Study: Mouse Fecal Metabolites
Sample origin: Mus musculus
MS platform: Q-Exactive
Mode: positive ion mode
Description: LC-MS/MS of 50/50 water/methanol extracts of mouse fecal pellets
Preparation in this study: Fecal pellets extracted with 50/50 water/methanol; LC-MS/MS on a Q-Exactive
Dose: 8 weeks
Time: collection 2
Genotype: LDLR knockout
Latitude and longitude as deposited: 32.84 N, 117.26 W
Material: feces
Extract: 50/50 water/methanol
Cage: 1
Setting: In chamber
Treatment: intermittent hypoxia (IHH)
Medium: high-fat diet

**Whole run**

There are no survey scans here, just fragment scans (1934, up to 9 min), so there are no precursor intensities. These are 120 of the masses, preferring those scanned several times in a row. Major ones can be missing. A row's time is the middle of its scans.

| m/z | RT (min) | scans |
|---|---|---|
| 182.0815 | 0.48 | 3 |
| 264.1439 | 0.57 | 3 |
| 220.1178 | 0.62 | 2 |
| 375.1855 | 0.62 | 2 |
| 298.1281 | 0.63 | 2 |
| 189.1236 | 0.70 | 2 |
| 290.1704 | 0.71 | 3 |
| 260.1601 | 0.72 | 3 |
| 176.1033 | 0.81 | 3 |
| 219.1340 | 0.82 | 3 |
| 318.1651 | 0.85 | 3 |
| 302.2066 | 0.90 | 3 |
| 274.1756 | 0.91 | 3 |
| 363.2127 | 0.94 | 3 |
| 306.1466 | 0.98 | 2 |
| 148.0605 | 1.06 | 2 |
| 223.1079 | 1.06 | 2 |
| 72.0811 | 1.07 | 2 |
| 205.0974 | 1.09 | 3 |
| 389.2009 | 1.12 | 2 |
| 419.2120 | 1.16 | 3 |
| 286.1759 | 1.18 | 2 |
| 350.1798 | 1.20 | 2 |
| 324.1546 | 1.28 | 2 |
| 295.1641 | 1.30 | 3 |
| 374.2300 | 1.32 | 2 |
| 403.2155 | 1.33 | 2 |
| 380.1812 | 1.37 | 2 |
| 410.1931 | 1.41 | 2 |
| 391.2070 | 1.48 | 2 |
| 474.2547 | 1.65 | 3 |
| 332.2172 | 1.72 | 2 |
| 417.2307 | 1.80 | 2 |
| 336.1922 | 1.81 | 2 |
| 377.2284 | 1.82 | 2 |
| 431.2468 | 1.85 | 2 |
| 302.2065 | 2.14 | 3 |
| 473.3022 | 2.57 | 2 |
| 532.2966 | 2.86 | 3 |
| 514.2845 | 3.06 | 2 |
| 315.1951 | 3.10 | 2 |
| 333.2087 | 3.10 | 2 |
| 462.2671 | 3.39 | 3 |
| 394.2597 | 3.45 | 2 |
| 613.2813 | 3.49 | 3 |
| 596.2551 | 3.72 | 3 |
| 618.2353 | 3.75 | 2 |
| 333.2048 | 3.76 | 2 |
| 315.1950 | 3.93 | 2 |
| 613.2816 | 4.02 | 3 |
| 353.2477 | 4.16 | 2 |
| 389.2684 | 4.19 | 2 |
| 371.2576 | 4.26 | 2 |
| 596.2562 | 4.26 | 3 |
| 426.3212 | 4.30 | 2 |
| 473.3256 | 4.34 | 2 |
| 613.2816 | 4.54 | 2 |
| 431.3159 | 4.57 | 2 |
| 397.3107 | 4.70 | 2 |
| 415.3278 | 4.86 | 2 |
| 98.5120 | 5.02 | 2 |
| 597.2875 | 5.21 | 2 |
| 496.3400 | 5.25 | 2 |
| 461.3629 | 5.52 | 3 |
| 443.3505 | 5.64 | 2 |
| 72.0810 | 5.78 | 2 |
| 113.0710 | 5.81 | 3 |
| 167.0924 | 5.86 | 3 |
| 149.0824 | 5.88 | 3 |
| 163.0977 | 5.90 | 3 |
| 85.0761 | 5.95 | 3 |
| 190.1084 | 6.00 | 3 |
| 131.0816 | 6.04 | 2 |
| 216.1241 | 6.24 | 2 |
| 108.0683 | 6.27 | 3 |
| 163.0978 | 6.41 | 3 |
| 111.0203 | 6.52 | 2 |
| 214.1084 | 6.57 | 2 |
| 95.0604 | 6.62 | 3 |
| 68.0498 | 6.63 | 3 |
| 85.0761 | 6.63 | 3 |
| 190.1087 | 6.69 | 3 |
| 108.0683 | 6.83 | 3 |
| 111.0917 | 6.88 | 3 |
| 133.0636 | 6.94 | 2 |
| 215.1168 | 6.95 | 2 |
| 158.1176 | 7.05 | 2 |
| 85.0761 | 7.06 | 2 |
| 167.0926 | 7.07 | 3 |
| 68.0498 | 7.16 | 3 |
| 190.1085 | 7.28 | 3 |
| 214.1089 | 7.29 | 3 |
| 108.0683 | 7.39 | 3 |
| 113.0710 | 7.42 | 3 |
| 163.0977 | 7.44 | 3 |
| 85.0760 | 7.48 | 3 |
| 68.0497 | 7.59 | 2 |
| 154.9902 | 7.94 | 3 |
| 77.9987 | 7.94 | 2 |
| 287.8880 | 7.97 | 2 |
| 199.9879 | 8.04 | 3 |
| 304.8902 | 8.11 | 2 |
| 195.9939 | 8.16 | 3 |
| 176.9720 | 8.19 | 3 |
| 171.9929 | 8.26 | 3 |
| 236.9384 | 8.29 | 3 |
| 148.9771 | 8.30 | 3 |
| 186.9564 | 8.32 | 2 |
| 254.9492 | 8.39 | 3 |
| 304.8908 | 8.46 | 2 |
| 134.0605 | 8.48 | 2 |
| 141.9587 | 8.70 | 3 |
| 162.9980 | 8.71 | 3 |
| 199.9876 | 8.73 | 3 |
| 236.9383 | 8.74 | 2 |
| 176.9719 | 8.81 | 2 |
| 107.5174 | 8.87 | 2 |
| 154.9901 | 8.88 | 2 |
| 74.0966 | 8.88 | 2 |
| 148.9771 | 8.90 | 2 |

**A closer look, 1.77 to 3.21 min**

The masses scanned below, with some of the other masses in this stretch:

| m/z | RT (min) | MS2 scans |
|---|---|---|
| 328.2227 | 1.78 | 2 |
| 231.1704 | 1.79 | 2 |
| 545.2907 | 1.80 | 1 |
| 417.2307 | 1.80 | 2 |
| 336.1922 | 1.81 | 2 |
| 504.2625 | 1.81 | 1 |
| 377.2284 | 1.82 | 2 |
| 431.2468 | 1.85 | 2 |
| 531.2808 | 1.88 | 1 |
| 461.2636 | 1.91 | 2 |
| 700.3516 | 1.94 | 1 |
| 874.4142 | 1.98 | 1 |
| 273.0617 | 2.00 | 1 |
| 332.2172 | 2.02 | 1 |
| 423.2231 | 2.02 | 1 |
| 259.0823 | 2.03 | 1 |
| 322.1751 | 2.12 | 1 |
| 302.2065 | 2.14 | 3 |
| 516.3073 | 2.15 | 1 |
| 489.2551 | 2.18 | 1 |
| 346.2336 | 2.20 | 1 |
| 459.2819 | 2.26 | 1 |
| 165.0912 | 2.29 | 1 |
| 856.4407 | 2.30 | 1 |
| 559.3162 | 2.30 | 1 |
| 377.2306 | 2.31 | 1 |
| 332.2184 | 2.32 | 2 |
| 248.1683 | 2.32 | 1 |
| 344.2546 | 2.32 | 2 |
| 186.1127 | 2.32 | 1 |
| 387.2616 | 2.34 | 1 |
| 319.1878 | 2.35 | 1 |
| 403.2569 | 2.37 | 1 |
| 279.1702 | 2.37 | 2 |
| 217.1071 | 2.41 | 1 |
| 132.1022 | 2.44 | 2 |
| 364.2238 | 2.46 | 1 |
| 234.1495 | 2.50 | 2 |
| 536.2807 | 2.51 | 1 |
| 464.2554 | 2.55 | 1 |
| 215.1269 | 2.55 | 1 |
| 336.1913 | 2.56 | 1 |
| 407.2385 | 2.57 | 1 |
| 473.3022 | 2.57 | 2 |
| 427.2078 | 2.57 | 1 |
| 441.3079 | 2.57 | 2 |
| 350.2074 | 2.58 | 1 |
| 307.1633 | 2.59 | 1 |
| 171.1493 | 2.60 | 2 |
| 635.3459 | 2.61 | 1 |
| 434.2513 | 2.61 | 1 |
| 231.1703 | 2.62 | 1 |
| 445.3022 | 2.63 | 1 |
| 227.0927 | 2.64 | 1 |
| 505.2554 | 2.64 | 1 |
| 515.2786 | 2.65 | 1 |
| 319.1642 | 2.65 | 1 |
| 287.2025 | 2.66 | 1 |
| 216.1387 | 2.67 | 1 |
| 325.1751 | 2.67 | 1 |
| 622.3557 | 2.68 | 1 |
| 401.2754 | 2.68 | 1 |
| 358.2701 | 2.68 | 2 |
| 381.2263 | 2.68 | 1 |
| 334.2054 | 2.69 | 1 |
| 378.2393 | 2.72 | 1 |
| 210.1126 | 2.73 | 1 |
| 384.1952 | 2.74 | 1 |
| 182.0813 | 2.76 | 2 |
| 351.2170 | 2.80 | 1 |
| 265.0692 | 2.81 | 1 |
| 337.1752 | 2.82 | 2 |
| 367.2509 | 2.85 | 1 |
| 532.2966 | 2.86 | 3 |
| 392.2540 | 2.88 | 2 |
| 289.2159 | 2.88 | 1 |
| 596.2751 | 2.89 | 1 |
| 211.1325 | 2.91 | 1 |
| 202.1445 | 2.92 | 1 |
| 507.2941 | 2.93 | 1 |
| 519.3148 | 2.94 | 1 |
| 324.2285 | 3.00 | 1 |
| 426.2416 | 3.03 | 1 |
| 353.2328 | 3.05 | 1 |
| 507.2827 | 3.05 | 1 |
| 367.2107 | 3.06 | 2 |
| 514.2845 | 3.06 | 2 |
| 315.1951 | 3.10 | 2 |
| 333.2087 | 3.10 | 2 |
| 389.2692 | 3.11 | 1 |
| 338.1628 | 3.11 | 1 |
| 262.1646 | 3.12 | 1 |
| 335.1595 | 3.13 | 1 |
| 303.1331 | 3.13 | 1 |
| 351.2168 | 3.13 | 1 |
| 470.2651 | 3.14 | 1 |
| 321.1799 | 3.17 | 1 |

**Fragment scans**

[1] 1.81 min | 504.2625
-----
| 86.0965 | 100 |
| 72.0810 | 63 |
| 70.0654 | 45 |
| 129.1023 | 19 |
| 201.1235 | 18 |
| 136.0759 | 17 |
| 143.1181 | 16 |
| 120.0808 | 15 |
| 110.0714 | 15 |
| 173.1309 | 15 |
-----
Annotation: Best ion formula, uncertain: C21H38N5O9+. Confidence 0.67.
Peak formulas, by exact mass: 201.1235 = C9H17N2O3+; 143.1181 = C7H15N2O+; 136.0759 = C8H10NO+; 129.1023 = C6H13N2O+; 120.0808 = C8H10N+; 110.0714 = C5H8N3+; 86.0965 = C5H12N+; 72.0810 = C4H10N+; 70.0654 = C4H8N+

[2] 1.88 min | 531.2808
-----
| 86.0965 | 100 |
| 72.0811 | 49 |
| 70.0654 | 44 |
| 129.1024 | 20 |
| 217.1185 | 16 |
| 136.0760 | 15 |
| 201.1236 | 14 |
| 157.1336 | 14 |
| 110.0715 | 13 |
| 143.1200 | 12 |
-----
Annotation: Low-mass fragments fit 86.0965 C5H12N+, 72.0811 C4H10N+, 70.0654 C4H8N+. Commonly read as 86.0965 (leucine or isoleucine immonium), 70.0654 (proline immonium), though other structures fit. Formula: undetermined. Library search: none.

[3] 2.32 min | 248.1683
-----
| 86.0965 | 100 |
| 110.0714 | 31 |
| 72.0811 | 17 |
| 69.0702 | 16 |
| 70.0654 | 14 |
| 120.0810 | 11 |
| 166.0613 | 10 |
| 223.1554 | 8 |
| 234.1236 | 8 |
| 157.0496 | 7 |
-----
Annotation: Low-mass fragments fit 86.0965 C5H12N+, 72.0811 C4H10N+, 70.0654 C4H8N+, 69.0702 C5H9+. Commonly read as 86.0965 (leucine or isoleucine immonium), though other structures fit. Formula: undetermined. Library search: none.

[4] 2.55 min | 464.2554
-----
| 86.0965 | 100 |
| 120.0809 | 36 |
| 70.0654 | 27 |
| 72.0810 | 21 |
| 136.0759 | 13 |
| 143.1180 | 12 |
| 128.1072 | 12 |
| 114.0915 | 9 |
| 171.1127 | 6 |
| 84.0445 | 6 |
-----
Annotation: Low-mass fragments fit 120.0809 C8H10N+, 86.0965 C5H12N+, 84.0445 C4H6NO+, 72.0810 C4H10N+, 70.0654 C4H8N+. Commonly read as 120.0809 (phenylalanine immonium), 86.0965 (leucine or isoleucine immonium), 70.0654 (proline immonium), though other structures fit. Formula: undetermined. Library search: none.

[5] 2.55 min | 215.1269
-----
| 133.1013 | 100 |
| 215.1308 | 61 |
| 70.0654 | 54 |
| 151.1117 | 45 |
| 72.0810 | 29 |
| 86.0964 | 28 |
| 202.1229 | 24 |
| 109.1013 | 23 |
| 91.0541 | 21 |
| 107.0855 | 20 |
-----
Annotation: Losses from the precursor: CH2O2 + H2O to 151.1117. Low-mass fragments fit 109.1013 C8H13+, 107.0855 C8H11+, 86.0964 C5H12N+, 72.0810 C4H10N+, 70.0654 C4H8N+. Commonly read as 86.0964 (leucine or isoleucine immonium), 70.0654 (proline immonium), though other structures fit. Formula: undetermined. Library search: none.

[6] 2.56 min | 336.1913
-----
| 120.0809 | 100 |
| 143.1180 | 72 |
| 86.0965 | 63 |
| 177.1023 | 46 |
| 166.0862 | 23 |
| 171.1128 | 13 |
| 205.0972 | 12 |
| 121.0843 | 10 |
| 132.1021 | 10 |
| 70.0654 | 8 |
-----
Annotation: [M+H]+ of C17H25N3O4; a weak lead is Gly-Leu-Phe, CC(C)CC(NC(=O)CN)C(=O)NC(Cc1ccccc1)C(=O)O or something close to it. Confidence 0.52.
Chance of each structure for C17H25N3O4 [M+H]+: 0.29 Gly-Leu-Phe, CC(C)CC(NC(=O)CN)C(=O)NC(Cc1ccccc1)C(=O)O; 0.05 Gly-Phe-Leu, CC(C)CC(NC(=O)C(Cc1ccccc1)NC(=O)CN)C(=O)O; 0.05 Gly-Phe-Ile, CCC(C)C(NC(=O)C(Cc1ccccc1)NC(=O)CN)C(=O)O; 0.05 Gly-Ile-Phe, CCC(C)C(NC(=O)CN)C(=O)NC(Cc1ccccc1)C(=O)O; 0.56 not listed
Peak formulas, by exact mass: 205.0972 = C11H13N2O2+; 177.1023 = C10H13N2O+; 171.1128 = C8H15N2O2+; 166.0862 = C9H12NO2+; 143.1180 = C7H15N2O+; 132.1021 = C6H14NO2+; 120.0809 = C8H10N+; 86.0965 = C5H12N+; 70.0654 = C4H8N+

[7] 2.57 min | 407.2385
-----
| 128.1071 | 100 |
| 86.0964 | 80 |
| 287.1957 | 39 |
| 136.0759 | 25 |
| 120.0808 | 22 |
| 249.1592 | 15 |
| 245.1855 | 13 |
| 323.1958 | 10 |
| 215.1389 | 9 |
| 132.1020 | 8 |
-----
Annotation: Losses from the precursor: C6H10O5 to 245.1855. Low-mass fragments fit 120.0808 C8H10N+, 86.0964 C5H12N+. Commonly read as 120.0808 (phenylalanine immonium), 86.0964 (leucine or isoleucine immonium), though other structures fit. Formula candidates: C18H35N2O8+, score 0.21. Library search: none.

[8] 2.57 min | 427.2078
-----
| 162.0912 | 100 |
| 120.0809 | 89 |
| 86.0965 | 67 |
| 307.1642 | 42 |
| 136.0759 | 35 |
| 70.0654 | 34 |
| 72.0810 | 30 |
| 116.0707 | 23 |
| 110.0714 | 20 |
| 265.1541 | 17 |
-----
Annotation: Best ion formula, uncertain: C20H31N2O8+. Confidence 0.51.
Peak formulas, by exact mass: 307.1642 = C16H23N2O4+; 265.1541 = C14H21N2O3+; 162.0912 = C10H12NO+; 136.0759 = C8H10NO+; 120.0809 = C8H10N+; 116.0707 = C5H10NO2+; 86.0965 = C5H12N+; 72.0810 = C4H10N+; 70.0654 = C4H8N+

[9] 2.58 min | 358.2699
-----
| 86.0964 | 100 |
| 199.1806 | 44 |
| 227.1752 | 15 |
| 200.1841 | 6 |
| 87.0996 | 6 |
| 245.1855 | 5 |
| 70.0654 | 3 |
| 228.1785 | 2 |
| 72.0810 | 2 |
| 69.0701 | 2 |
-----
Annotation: C18H36N3O4+; most likely C18H35N3O4 as [M+H]+. No structure assigned. Confidence 0.99.
Chance of each structure for C18H35N3O4 [M+H]+: 0.15 Leu-leu-leu, CC(C)CC(N)C(=O)NC(CC(C)C)C(=O)NC(CC(C)C)C(=O)O; 0.04 Ile-Ile-Ile, CCC(C)C(N)C(=O)NC(C(=O)NC(C(=O)O)C(C)CC)C(C)CC; 0.81 not listed
Peak formulas, by exact mass: 245.1855 = C12H25N2O3+; 227.1752 = C12H23N2O2+; 199.1806 = C11H23N2O+; 86.0964 = C5H12N+

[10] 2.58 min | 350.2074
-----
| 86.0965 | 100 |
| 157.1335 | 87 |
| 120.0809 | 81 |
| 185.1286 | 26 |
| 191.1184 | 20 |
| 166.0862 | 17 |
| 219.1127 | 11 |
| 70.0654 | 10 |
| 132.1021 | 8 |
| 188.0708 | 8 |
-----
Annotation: C18H28N3O4+; most likely C18H27N3O4 as [M+H]+. No structure assigned. Confidence 0.99.
Chance of each structure for C18H27N3O4 [M+H]+: 0.08 Ala-Ile-Phe, CCC(C)C(NC(=O)C(C)N)C(=O)NC(Cc1ccccc1)C(=O)O; 0.05 Leu-Ala-Phe, CC(C)CC(N)C(=O)NC(C)C(=O)NC(Cc1ccccc1)C(=O)O; 0.87 not listed
Peak formulas, by exact mass: 219.1127 = C12H15N2O2+; 191.1184 = C11H15N2O+; 188.0708 = C11H10NO2+; 185.1286 = C9H17N2O2+; 166.0862 = C9H12NO2+; 157.1335 = C8H17N2O+; 132.1021 = C6H14NO2+; 120.0809 = C8H10N+; 86.0965 = C5H12N+; 70.0654 = C4H8N+

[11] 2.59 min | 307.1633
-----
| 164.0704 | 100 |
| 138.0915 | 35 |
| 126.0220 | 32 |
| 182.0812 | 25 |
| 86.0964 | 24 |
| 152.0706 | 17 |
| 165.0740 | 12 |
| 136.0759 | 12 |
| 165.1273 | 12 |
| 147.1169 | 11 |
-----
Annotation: Best ion formula, uncertain: C14H24N2NaO4+. This ion alone may not settle the call. Confidence 0.77.
Peak formulas, by exact mass: 182.0812 = C9H12NO3+; 165.1273 = C11H17O+; 164.0704 = C9H10NO2+; 152.0706 = C8H10NO2+; 147.1169 = C11H15+; 138.0915 = C8H12NO+; 136.0759 = C8H10NO+; 86.0964 = C5H12N+

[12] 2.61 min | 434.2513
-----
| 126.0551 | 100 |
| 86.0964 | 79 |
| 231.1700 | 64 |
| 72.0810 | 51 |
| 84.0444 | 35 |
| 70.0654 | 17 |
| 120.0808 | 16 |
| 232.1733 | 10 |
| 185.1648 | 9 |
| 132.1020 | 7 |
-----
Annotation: C19H36N3O8+; most likely C19H35N3O8 as [M+H]+. No structure assigned. Confidence 0.88.
Peak formulas, by exact mass: 231.1700 = C11H23N2O3+; 185.1648 = C10H21N2O+; 132.1020 = C6H14NO2+; 126.0551 = C6H8NO2+; 120.0808 = C8H10N+; 86.0964 = C5H12N+; 84.0444 = C4H6NO+; 72.0810 = C4H10N+; 70.0654 = C4H8N+

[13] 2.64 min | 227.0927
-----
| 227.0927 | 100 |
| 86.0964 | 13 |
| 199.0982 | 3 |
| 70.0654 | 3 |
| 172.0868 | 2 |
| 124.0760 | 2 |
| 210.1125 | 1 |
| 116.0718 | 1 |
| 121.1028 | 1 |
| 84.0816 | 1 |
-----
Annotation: Losses from the precursor: CO to 199.0982. Low-mass fragments fit 116.0718 C5H10NO2+, 86.0964 C5H12N+, 84.0816 C5H10N+, 70.0654 C4H8N+. Commonly read as 86.0964 (leucine or isoleucine immonium), 70.0654 (proline immonium), though other structures fit. Formula: undetermined. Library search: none.

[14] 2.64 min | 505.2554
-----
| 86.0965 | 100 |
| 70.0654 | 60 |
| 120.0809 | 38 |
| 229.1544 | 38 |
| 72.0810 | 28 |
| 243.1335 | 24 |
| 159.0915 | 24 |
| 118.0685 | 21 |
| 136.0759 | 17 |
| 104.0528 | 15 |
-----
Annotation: Low-mass fragments fit 159.0915 C10H11N2+, 120.0809 C8H10N+, 86.0965 C5H12N+, 72.0810 C4H10N+, 70.0654 C4H8N+. Commonly read as 159.0915 (tryptophan immonium), 120.0809 (phenylalanine immonium), 86.0965 (leucine or isoleucine immonium), though other structures fit. Formula: undetermined. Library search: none.

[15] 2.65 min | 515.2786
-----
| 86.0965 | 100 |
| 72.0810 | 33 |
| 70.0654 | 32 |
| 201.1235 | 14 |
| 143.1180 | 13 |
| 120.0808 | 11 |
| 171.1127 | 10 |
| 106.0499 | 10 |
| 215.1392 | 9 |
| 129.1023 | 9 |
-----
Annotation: Low-mass fragments fit 120.0808 C8H10N+, 106.0499 C3H8NO3+, 86.0965 C5H12N+, 72.0810 C4H10N+, 70.0654 C4H8N+. Commonly read as 86.0965 (leucine or isoleucine immonium), 70.0654 (proline immonium), though other structures fit. Formula: undetermined. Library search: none.

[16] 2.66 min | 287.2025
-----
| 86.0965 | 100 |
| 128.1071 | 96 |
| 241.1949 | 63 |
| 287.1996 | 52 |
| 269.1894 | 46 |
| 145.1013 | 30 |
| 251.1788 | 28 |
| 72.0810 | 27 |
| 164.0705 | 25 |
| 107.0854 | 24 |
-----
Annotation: Low-mass fragments fit 145.1013 C11H13+, 107.0854 C8H11+, 86.0965 C5H12N+, 72.0810 C4H10N+. Commonly read as 86.0965 (leucine or isoleucine immonium), though other structures fit. Formula: undetermined. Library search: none.

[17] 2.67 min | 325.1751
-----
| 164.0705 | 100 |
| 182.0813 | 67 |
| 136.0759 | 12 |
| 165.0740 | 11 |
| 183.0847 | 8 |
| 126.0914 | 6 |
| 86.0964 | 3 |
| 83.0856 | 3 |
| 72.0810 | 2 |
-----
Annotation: Best ion formula, uncertain: C16H25N2O5+. The call may need more than this one scan. Confidence 0.72.
Peak formulas, by exact mass: 182.0813 = C9H12NO3+; 164.0705 = C9H10NO2+; 136.0759 = C8H10NO+; 126.0914 = C7H12NO+

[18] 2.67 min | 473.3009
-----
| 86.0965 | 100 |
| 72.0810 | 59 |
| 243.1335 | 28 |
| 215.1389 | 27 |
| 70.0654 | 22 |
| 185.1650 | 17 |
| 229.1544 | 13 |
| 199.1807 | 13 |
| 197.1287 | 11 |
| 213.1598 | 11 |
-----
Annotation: C22H41N4O7+; most likely C22H40N4O7 as [M+H]+. No structure assigned. Confidence 0.72.
Peak formulas, by exact mass: 243.1335 = C11H19N2O4+; 229.1544 = C11H21N2O3+; 215.1389 = C10H19N2O3+; 213.1598 = C11H21N2O2+; 199.1807 = C11H23N2O+; 197.1287 = C10H17N2O2+; 185.1650 = C10H21N2O+; 86.0965 = C5H12N+; 72.0810 = C4H10N+; 70.0654 = C4H8N+

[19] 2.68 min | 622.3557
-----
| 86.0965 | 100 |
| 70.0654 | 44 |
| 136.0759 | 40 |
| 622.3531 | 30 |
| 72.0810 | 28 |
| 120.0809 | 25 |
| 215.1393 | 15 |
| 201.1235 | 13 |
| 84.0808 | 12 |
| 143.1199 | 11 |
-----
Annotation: Low-mass fragments fit 120.0809 C8H10N+, 86.0965 C5H12N+, 84.0808 C5H10N+, 72.0810 C4H10N+, 70.0654 C4H8N+. Commonly read as 120.0809 (phenylalanine immonium), 86.0965 (leucine or isoleucine immonium), 70.0654 (proline immonium), though other structures fit. Formula: undetermined. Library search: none.

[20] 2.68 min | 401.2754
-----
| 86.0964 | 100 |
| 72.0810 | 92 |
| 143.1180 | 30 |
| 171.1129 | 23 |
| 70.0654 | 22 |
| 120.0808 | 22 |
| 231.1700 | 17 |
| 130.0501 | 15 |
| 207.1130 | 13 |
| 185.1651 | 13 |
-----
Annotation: [M+H]+ of C19H36N4O5; a weak lead is CCC(C)C(NC(=O)C(NC(=O)C(C)NC(=O)C(N)C(C)C)C(C)C)C(=O)O or something close to it. Confidence 0.51.
Peak formulas, by exact mass: 231.1700 = C11H23N2O3+; 207.1130 = C11H15N2O2+; 185.1651 = C10H21N2O+; 171.1129 = C8H15N2O2+; 143.1180 = C7H15N2O+; 130.0501 = C5H8NO3+; 120.0808 = C8H10N+; 86.0964 = C5H12N+; 72.0810 = C4H10N+; 70.0654 = C4H8N+

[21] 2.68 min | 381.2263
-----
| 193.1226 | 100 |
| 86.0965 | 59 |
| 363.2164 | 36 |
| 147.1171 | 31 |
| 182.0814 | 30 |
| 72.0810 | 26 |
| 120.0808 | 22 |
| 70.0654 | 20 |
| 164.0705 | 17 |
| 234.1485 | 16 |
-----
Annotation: Losses from the precursor: H2O to 363.2164. Low-mass fragments fit 147.1171 C11H15+, 120.0808 C8H10N+, 86.0965 C5H12N+, 72.0810 C4H10N+, 70.0654 C4H8N+. Commonly read as 120.0808 (phenylalanine immonium), 86.0965 (leucine or isoleucine immonium), 70.0654 (proline immonium), though other structures fit. Formula: undetermined. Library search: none.

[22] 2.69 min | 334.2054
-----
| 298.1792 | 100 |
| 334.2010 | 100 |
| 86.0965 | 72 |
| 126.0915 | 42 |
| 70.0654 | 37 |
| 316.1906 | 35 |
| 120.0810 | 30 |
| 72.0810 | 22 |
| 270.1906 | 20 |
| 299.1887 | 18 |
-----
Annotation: Losses from the precursor: CH2O2 + H2O to 270.1906. Low-mass fragments fit 120.0810 C8H10N+, 86.0965 C5H12N+, 72.0810 C4H10N+, 70.0654 C4H8N+. Commonly read as 120.0810 (phenylalanine immonium), 86.0965 (leucine or isoleucine immonium), 70.0654 (proline immonium), though other structures fit. Formula: undetermined. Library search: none.

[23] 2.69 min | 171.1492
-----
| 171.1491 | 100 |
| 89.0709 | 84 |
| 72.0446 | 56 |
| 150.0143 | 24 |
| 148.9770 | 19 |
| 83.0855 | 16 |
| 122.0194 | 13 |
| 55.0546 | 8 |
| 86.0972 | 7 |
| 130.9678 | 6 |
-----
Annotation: Tentatively 3-Cyclohexyl-1,1-dimethylurea, CN(C)C(=O)NC1CCCCC1 (C9H18N2O, [M+H]+). Confidence 0.62.
Chance of each structure for C9H18N2O [M+H]+: 0.62 3-Cyclohexyl-1,1-dimethylurea, CN(C)C(=O)NC1CCCCC1; 0.38 not listed
Peak formulas, by exact mass: 171.1491 = C9H19N2O+ precursor; 89.0709 = C3H9N2O+; 86.0972 = C5H12N+; 83.0855 = C6H11+; 72.0446 = C3H6NO+; 55.0546 = C4H7+

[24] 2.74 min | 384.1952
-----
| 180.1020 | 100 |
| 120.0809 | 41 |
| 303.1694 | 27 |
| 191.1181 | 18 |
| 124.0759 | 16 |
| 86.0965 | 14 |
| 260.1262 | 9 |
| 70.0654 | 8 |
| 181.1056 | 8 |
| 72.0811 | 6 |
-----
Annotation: Low-mass fragments fit 120.0809 C8H10N+, 86.0965 C5H12N+, 72.0811 C4H10N+, 70.0654 C4H8N+. Commonly read as 120.0809 (phenylalanine immonium), though other structures fit. Formula candidates: C18H30N3O4S+, score 0.16. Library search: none.

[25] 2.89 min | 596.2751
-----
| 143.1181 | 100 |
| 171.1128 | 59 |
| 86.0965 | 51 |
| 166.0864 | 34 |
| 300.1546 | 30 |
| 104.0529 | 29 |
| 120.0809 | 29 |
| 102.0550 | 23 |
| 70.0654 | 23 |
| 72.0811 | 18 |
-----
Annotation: C27H42N5O8S+; most likely C27H41N5O8S as [M+H]+. No structure assigned. Confidence 0.98.
Chance of each structure for C27H41N5O8S [M+H]+: 0.12 CCC(C)C(NC(=O)CN)C(=O)NC(CCC(=O)O)C(=O)NC(CCSC)C(=O)NC(Cc1ccccc1)C(=O)O (in silico); 0.88 not listed
Peak formulas, by exact mass: 171.1128 = C8H15N2O2+; 166.0864 = C9H12NO2+; 143.1181 = C7H15N2O+; 120.0809 = C8H10N+; 104.0529 = C4H10NS+; 102.0550 = C4H8NO2+; 86.0965 = C5H12N+; 72.0811 = C4H10N+; 70.0654 = C4H8N+

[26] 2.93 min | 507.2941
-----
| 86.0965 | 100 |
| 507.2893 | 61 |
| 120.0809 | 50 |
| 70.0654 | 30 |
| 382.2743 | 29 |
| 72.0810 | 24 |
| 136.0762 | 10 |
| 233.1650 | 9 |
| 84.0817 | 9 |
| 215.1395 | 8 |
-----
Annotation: Low-mass fragments fit 120.0809 C8H10N+, 86.0965 C5H12N+, 84.0817 C5H10N+, 72.0810 C4H10N+, 70.0654 C4H8N+. Commonly read as 120.0809 (phenylalanine immonium), 86.0965 (leucine or isoleucine immonium), 70.0654 (proline immonium), though other structures fit. Formula: undetermined. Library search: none.

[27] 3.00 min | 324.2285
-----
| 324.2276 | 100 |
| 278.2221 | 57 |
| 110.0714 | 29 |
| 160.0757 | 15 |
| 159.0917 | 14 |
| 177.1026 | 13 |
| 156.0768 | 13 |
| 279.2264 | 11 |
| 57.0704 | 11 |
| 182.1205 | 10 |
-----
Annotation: C17H30N3O3+; most likely C17H29N3O3 as [M+H]+. No structure assigned. Confidence 0.97.
Chance of each structure for C17H29N3O3 [M+H]+: 0.15 His-C11:0, CCCCCCCCCCC(=O)NC(Cc1ncc[nH]1)C(=O)O; 0.03 3-(1H-imidazol-5-yl)-2-(undecanoylamino)propanoic acid, CCCCCCCCCCC(=O)NC(Cc1cnc[nH]1)C(=O)O (in silico); 0.82 not listed
Peak formulas, by exact mass: 324.2276 = C17H30N3O3+ precursor; 278.2221 = C16H28N3O+; 177.1026 = C10H13N2O+; 160.0757 = C10H10NO+; 159.0917 = C10H11N2+; 156.0768 = C6H10N3O2+; 110.0714 = C5H8N3+; 57.0704 = C4H9+

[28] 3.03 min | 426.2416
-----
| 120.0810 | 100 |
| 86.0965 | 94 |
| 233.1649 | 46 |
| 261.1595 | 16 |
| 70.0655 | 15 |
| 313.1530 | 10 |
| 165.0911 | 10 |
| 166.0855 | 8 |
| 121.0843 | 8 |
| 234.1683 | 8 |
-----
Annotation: C24H32N3O4+; most likely C24H31N3O4 as [M+H]+. No structure assigned. Confidence 0.98.
Chance of each structure for C24H31N3O4 [M+H]+: 0.44 Ile-Phe-Phe, CCC(C)C(N)C(=O)NC(Cc1ccccc1)C(=O)NC(Cc1ccccc1)C(=O)O; 0.09 Leu-Phe-Phe, CC(C)CC(N)C(=O)NC(Cc1ccccc1)C(=O)NC(Cc1ccccc1)C(=O)O; 0.47 not listed
Peak formulas, by exact mass: 313.1530 = C18H21N2O3+; 261.1595 = C15H21N2O2+; 233.1649 = C14H21N2O+; 166.0855 = C9H12NO2+; 165.0911 = C10H13O2+; 120.0810 = C8H10N+; 86.0965 = C5H12N+; 70.0655 = C4H8N+

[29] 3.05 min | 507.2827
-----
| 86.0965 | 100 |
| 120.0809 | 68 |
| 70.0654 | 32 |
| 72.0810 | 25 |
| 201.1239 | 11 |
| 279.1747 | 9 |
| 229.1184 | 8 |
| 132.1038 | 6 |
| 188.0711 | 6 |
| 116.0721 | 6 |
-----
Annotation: C25H39N4O7+; most likely C25H38N4O7 as [M+H]+. No structure assigned. Confidence 0.97.
Peak formulas, by exact mass: 279.1747 = C20H23O+; 229.1184 = C10H17N2O4+; 201.1239 = C9H17N2O3+; 188.0711 = C11H10NO2+; 120.0809 = C8H10N+; 86.0965 = C5H12N+; 72.0810 = C4H10N+; 70.0654 = C4H8N+

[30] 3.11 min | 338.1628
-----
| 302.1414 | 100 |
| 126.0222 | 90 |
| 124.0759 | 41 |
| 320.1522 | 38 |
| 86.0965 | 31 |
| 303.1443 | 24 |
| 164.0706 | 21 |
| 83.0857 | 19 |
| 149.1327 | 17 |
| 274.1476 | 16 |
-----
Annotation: C14H28NO6S+; most likely C14H27NO6S as [M+H]+. No structure assigned. Confidence 0.91.
Chance of each structure for C14H27NO6S [M+H]+: 0.18 O=C(O)CCCCCCCCCCC(=O)NCCS(=O)(=O)O (in silico); 0.82 not listed
Peak formulas, by exact mass: 320.1522 = C14H26NO5S+; 302.1414 = C14H24NO4S+; 274.1476 = C13H24NO3S+; 164.0706 = C9H10NO2+; 149.1327 = C11H17+; 126.0222 = C2H8NO3S+; 124.0759 = C7H10NO+; 86.0965 = C5H12N+; 83.0857 = C6H11+

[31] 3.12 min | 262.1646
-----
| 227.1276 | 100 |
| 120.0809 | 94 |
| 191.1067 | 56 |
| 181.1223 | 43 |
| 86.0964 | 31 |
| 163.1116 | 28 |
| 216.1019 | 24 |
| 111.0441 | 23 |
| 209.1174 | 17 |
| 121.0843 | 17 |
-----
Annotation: Composition C12H24NO5+; not identified further. Confidence 1.00.
Peak formulas, by exact mass: 227.1276 = C12H19O4+; 209.1174 = C12H17O3+; 191.1067 = C12H15O2+; 181.1223 = C11H17O2+; 163.1116 = C11H15O+; 111.0441 = C6H7O2+

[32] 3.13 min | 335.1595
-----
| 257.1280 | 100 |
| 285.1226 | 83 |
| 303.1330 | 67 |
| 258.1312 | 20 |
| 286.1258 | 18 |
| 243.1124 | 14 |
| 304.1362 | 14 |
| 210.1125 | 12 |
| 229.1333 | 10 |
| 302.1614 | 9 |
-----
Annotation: C17H23N2O5+; most likely C17H22N2O5 as [M+H]+. No structure assigned. Confidence 0.98.
Peak formulas, by exact mass: 303.1330 = C16H19N2O4+; 285.1226 = C16H17N2O3+; 257.1280 = C15H17N2O2+; 243.1124 = C14H15N2O2+; 229.1333 = C14H17N2O+; 210.1125 = C11H16NO3+

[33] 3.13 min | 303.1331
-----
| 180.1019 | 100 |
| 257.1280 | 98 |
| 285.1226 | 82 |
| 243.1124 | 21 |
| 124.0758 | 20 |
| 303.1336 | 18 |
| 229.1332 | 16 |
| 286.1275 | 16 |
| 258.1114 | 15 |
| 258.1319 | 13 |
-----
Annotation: Composition C16H19N2O4+; not identified further. Confidence 0.99.
Peak formulas, by exact mass: 303.1336 = C16H19N2O4+ precursor; 285.1226 = C16H17N2O3+; 258.1114 = C15H16NO3+; 257.1280 = C15H17N2O2+; 243.1124 = C14H15N2O2+; 229.1332 = C14H17N2O+; 180.1019 = C10H14NO2+; 124.0758 = C7H10NO+

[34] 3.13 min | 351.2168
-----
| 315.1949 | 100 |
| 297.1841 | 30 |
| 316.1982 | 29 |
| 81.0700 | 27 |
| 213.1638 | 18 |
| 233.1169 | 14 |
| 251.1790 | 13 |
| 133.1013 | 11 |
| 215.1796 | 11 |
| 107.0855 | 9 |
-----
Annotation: C20H31O5+; most likely C20H30O5 as [M+H]+. No structure assigned. Confidence 0.96.
Peak formulas, by exact mass: 315.1949 = C20H27O3+; 297.1841 = C20H25O2+; 251.1790 = C19H23+; 233.1169 = C14H17O3+; 215.1796 = C16H23+; 213.1638 = C16H21+; 133.1013 = C10H13+; 107.0855 = C8H11+; 81.0700 = C6H9+

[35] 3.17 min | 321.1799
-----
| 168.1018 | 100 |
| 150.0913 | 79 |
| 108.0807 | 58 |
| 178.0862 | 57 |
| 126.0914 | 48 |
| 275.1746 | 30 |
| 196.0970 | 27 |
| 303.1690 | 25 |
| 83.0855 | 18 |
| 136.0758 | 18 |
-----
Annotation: C17H25N2O4+; most likely C17H24N2O4 as [M+H]+. No structure assigned. Confidence 0.92.
Peak formulas, by exact mass: 303.1690 = C17H23N2O3+; 275.1746 = C16H23N2O2+; 196.0970 = C10H14NO3+; 178.0862 = C10H12NO2+; 168.1018 = C9H14NO2+; 150.0913 = C9H12NO+; 136.0758 = C8H10NO+; 126.0914 = C7H12NO+; 108.0807 = C7H10N+; 83.0855 = C6H11+

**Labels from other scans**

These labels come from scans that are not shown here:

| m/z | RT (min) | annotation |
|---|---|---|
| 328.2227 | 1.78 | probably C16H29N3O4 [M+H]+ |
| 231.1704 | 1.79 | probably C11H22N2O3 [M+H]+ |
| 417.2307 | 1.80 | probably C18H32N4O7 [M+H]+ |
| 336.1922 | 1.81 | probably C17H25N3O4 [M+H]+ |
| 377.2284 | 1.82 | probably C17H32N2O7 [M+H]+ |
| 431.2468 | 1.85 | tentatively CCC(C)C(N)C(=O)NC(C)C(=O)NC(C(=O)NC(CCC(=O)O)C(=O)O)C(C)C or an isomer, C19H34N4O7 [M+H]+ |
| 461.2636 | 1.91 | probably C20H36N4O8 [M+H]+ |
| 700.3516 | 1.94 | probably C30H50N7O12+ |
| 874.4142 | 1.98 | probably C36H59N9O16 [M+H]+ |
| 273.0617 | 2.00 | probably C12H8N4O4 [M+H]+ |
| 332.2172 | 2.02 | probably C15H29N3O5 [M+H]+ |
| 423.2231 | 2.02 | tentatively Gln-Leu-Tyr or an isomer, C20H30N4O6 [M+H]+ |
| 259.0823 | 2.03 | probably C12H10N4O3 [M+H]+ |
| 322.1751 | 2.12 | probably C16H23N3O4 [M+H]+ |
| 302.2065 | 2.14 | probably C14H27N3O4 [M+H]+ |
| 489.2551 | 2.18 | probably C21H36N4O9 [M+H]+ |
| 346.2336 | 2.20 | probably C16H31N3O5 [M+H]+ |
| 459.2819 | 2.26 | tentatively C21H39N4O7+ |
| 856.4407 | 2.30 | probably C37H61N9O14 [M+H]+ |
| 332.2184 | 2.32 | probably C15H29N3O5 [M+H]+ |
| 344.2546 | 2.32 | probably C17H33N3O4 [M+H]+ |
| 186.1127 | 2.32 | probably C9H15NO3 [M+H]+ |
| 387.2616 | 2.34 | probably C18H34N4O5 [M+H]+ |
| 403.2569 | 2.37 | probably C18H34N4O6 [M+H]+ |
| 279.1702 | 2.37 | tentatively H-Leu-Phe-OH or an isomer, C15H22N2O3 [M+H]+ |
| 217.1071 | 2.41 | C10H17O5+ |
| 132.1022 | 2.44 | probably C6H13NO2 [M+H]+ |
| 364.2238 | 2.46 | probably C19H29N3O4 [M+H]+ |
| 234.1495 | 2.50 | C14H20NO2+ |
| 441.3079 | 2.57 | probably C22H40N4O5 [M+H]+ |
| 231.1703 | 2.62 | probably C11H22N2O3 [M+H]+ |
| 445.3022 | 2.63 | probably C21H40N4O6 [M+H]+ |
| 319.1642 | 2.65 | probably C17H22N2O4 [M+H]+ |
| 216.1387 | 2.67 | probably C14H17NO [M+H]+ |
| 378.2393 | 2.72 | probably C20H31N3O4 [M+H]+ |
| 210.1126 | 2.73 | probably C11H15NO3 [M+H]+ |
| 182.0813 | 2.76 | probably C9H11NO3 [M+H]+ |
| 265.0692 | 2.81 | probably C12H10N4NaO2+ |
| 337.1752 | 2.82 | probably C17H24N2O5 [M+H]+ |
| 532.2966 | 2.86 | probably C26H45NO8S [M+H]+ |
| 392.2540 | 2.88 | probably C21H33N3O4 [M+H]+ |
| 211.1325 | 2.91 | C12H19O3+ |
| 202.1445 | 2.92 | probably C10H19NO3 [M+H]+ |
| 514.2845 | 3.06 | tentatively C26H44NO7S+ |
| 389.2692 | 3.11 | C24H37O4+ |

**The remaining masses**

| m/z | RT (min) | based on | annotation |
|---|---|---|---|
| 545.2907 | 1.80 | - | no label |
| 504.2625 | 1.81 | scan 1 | tentatively C21H38N5O9+ |
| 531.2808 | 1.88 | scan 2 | no label |
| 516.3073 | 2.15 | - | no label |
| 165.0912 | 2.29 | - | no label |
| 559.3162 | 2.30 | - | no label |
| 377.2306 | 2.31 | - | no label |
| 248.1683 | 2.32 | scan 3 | no label |
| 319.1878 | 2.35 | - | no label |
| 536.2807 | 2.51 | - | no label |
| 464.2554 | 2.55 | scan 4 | no label |
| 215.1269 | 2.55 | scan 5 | no label |
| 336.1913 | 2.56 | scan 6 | tentatively Gly-Leu-Phe or an isomer, C17H25N3O4 [M+H]+ |
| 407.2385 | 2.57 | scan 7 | no label |
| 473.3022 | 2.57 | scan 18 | probably C22H40N4O7 [M+H]+ |
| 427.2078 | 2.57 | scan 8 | tentatively C20H31N2O8+ |
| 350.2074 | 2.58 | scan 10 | probably C18H27N3O4 [M+H]+ |
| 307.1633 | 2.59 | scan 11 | tentatively C14H24N2NaO4+ |
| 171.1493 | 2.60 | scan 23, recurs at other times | tentatively 3-Cyclohexyl-1,1-dimethylurea, C9H18N2O [M+H]+ (perhaps background, or a peak's tail) |
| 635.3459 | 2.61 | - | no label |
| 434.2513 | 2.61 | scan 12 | probably C19H35N3O8 [M+H]+ |
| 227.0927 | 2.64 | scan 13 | no label |
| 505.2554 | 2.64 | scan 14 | no label |
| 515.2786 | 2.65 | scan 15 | no label |
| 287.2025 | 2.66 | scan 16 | no label |
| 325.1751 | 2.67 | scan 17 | tentatively C16H25N2O5+ |
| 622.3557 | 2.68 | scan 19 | no label |
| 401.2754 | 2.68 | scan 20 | tentatively CCC(C)C(NC(=O)C(NC(=O)C(C)NC(=O)C(N)C(C)C)C(C)C)C(=O)O or an isomer, C19H36N4O5 [M+H]+ |
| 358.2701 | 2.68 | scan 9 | probably C18H35N3O4 [M+H]+ |
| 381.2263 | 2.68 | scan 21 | no label |
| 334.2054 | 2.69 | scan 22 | no label |
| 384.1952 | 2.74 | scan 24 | no label |
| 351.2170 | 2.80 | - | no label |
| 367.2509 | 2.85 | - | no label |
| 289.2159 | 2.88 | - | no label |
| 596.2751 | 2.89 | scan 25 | probably C27H41N5O8S [M+H]+ |
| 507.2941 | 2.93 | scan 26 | no label |
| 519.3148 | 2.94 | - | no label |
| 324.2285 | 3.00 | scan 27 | probably C17H29N3O3 [M+H]+ |
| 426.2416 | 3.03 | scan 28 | probably C24H31N3O4 [M+H]+ |
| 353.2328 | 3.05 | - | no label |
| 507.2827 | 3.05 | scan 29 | probably C25H38N4O7 [M+H]+ |
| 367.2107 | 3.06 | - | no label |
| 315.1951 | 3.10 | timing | probably [M+H-2H2O]+ of the molecule that gives 351.2168 (C20H30O5) |
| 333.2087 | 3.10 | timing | probably [M+H-H2O]+ of the molecule that gives 351.2168 (C20H30O5) |
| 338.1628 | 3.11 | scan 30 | probably C14H27NO6S [M+H]+ |
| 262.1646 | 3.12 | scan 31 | C12H24NO5+ |
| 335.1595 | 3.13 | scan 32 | probably C17H22N2O5 [M+H]+ |
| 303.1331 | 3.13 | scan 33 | C16H19N2O4+ |
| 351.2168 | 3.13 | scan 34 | probably C20H30O5 [M+H]+ |
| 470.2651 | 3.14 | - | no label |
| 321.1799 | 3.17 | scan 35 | probably C17H24N2O4 [M+H]+ |

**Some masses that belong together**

- At 3.13 min, 3 masses probably come from one molecule, C20H30O5: 351.2168 [M+H]+, 333.2087 [M+H-H2O]+ and 315.1951 [M+H-2H2O]+.